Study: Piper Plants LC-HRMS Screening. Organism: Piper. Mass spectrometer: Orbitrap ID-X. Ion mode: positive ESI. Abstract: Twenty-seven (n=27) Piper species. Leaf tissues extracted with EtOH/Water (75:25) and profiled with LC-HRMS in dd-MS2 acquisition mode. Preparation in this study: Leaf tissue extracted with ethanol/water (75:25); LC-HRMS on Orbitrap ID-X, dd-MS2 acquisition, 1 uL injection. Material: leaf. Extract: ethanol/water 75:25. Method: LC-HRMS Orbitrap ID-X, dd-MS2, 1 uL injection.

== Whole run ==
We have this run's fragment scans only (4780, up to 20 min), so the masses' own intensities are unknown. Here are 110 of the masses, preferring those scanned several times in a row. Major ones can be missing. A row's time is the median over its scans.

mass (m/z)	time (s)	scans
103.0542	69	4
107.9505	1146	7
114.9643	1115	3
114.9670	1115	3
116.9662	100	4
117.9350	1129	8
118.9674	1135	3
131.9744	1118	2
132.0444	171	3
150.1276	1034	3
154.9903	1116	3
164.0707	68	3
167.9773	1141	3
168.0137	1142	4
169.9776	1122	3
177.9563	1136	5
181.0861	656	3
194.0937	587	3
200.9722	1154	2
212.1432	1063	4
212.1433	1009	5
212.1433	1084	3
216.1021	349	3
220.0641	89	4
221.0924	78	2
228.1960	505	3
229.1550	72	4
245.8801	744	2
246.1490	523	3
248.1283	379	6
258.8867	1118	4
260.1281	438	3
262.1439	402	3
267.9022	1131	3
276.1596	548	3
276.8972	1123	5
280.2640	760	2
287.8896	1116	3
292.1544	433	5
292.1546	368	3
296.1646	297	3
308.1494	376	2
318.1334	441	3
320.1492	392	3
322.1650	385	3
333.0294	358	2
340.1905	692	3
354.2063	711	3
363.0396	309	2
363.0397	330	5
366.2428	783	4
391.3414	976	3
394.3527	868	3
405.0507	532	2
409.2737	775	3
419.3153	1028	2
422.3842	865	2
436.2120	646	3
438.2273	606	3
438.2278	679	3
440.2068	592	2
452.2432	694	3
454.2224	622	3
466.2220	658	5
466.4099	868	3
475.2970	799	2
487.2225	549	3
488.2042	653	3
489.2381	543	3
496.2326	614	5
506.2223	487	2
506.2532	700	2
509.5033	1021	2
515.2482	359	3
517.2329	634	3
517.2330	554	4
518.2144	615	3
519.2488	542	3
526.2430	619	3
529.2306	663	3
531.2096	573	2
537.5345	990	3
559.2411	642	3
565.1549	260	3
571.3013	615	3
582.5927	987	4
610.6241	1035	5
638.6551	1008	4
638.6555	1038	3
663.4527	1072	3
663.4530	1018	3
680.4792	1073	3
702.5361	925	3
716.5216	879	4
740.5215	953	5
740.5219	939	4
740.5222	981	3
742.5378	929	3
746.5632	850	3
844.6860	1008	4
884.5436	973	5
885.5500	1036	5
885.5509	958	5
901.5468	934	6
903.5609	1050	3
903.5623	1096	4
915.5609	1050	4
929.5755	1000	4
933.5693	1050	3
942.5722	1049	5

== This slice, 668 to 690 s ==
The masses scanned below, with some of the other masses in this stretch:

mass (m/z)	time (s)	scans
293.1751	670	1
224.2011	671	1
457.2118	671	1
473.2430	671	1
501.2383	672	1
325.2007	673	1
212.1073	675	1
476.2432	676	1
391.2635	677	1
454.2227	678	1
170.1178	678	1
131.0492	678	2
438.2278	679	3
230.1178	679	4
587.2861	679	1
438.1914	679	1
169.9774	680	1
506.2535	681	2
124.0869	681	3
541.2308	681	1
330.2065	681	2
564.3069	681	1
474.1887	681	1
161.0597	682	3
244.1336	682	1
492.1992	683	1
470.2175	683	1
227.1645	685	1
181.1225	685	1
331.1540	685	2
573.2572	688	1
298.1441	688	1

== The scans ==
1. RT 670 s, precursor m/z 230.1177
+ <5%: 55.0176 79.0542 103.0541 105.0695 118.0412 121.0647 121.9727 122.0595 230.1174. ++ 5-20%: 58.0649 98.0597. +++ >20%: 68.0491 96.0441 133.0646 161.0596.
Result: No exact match. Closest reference: Piperlotine A, COc1ccc(C=CC(=O)N2CCCC2)cc1 ([M+H]+ 232.1332), shifted by -2.0157 (-H2). (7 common, 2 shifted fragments) Formula C14H15NO2, [M+H]+. Probably two fewer hydrogens (one more ring or double bond); the site is not known. Treat the relationship as a lead only.

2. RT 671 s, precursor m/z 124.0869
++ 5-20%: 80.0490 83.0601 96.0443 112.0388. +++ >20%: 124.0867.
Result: The ion is C6H10N3+. A better scan would help confirm this.

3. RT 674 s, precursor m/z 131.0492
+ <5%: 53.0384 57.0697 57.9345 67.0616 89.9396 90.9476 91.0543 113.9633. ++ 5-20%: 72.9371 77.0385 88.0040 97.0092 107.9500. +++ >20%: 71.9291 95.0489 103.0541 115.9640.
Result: The ion is C9H7O+.

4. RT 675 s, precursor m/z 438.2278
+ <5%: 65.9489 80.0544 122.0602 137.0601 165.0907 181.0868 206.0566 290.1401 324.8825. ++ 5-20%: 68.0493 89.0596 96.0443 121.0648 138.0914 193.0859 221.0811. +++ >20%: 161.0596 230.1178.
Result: The ion is C26H32NO5+.

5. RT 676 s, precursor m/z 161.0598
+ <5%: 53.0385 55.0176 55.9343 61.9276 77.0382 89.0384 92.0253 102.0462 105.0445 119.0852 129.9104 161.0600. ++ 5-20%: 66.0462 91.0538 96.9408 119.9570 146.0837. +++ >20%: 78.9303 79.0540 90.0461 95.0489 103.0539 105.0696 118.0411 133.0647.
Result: The ion is C10H9O2+. Class: Cinnamic acids and derivatives. Possibly formed in the source.

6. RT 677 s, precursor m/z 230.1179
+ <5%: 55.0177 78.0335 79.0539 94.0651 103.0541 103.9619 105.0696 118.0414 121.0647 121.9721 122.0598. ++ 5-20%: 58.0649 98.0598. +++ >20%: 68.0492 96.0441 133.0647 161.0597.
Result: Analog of Piperlotine A (COc1ccc(C=CC(=O)N2CCCC2)cc1); mass difference -2.0157, -H2. 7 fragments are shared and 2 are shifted. Likely C14H15NO2, observed as [M+H]+. Probably two fewer hydrogens (one more ring or double bond); the site is not known. The scaffold is a hypothesis.

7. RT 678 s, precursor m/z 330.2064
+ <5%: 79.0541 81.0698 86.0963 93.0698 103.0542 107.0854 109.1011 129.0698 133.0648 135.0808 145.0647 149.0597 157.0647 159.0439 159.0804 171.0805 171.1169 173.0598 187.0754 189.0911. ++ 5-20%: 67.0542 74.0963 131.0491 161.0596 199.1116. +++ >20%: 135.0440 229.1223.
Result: The ion is C20H28NO3+. Class: Benzodioxoles.

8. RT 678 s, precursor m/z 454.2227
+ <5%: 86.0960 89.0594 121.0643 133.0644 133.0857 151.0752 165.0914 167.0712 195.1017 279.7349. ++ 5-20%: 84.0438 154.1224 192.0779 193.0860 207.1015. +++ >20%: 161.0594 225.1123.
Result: The ion is C26H32NO6+.

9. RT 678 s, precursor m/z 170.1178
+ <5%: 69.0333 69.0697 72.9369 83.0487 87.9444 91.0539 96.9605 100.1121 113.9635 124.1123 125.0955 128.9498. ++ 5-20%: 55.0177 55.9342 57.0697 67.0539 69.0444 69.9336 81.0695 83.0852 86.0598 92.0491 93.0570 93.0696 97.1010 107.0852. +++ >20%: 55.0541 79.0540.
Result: The ion is C9H16NO2+.
Chance of each structure for C9H15NO2 [M+H]+:
azecane-2,10-dione, O=C1CCCCCCCC(=O)N1 (10%)
none of these (90%)

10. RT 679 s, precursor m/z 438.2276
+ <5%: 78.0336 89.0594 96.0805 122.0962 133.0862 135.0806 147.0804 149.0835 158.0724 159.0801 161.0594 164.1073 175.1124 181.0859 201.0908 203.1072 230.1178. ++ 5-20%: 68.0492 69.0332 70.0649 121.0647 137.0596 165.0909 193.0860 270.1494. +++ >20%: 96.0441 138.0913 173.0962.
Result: Ion formula probably C26H32NO5+.

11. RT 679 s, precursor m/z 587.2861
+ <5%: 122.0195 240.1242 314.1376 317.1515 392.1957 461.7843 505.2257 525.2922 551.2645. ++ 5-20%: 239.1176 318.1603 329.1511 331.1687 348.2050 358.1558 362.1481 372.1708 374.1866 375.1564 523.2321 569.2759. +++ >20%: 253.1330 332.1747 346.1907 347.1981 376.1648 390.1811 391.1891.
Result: C33H39N4O6+; most likely C33H38N4O6 as [M+H]+. No structure assigned. Class: Tetrapyrroles and derivatives.

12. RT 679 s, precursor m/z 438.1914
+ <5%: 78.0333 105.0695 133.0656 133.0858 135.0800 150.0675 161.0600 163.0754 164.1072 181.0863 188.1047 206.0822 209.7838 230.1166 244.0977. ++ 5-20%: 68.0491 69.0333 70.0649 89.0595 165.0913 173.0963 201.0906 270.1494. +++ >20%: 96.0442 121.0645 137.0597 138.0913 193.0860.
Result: By mass alone: 138.0913 C8H12NO+, 137.0597 C8H9O2+, 121.0645 C8H9O+, 96.0442 C5H6NO+, 69.0333 C4H5O+.

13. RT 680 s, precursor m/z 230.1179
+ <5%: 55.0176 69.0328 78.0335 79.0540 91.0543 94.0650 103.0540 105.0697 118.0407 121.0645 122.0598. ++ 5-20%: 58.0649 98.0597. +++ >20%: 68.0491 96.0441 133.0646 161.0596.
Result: Level 3: related to the [M+H]+ ion of Piperlotine A, COc1ccc(C=CC(=O)N2CCCC2)cc1, with -H2 (-2.0157 Da). 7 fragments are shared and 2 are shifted. Ion C14H16NO2+, neutral C14H15NO2. Probably two fewer hydrogens (one more ring or double bond); the site is not known. The scaffold is a hypothesis.

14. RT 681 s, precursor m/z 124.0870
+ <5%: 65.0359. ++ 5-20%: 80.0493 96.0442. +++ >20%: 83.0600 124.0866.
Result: The ion is C6H10N3+.

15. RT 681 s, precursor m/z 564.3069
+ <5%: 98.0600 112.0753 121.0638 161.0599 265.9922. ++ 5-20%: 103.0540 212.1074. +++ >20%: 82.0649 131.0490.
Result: By mass alone: 103.0540 C8H7+, 82.0649 C5H8N+.

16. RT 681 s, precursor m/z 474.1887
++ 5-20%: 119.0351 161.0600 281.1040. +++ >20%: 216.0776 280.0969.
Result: Ion formula probably C26H29NNaO6+.

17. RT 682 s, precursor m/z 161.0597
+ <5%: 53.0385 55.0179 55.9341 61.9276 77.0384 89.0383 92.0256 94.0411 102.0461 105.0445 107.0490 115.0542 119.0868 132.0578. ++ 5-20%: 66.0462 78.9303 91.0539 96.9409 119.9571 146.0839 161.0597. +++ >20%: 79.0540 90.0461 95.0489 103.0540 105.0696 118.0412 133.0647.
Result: The ion is C10H9O2+. Class: Cinnamic acids and derivatives. Possibly formed in the source.

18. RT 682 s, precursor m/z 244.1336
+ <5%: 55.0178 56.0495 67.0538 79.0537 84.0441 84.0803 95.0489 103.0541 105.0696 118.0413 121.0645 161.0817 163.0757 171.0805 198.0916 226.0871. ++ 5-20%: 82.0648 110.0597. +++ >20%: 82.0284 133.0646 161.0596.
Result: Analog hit: Piperlotine A | COc1ccc(C=CC(=O)N2CCCC2)cc1 | [M+H]+ | delta +12.0000 | +C. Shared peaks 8, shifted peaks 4. That gives C15H17NO2 ([M+H]+). The scaffold is a hypothesis.

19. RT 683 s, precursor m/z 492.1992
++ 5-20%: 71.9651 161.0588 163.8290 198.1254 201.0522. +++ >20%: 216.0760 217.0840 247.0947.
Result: C26H31NNaO7+; most likely C26H31NO7 as [M+Na]+. No structure assigned. Another ion of the same compound would help confirm this.

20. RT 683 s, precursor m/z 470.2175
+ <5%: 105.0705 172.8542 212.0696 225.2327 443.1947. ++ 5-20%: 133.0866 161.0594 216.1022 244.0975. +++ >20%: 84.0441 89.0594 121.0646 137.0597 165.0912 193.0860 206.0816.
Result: C26H32NO7+; most likely C26H31NO7 as [M+H]+. No structure assigned.

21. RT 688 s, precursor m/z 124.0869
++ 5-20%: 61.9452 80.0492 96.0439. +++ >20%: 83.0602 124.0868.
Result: The ion is C6H10N3+.

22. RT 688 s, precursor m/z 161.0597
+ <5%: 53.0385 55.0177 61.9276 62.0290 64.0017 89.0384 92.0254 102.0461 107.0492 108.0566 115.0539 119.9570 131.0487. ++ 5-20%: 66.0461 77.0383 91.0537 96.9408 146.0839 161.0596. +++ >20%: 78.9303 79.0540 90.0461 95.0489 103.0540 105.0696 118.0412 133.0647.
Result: The ion is C10H9O2+. Class: Cinnamic acids and derivatives.

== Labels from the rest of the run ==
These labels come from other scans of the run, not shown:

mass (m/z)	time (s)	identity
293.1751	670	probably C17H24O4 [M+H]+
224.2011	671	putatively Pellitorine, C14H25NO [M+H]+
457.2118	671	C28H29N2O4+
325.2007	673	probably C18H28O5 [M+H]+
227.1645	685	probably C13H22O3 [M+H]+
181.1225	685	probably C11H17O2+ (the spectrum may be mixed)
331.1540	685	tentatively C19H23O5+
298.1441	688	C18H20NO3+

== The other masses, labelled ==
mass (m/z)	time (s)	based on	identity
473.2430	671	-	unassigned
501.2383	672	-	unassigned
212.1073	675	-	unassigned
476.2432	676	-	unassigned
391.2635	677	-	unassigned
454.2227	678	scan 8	C26H32NO6+
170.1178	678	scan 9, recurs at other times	C9H16NO2+ (perhaps background, or a peak's tail)
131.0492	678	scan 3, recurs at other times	C9H7O+ (perhaps background, or a peak's tail)
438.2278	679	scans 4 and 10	C26H32NO5+
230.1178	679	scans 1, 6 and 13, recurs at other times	probably C14H15NO2 [M+H]+ (perhaps background, or a peak's tail)
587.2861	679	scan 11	probably C33H38N4O6 [M+H]+
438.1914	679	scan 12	unassigned
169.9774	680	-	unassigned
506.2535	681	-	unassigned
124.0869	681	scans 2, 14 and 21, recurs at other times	probably C6H10N3+ (perhaps background, or a peak's tail)
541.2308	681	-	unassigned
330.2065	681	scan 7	C20H28NO3+
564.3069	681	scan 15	unassigned
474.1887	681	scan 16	tentatively C26H29NNaO6+
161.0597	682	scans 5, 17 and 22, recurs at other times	C10H9O2+ (perhaps background, or a peak's tail)
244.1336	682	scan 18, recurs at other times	probably C15H17NO2 [M+H]+ (perhaps background, or a peak's tail)
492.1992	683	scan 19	probably C26H31NO7 [M+Na]+
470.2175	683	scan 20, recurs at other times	probably C26H31NO7 [M+H]+ (perhaps background, or a peak's tail)
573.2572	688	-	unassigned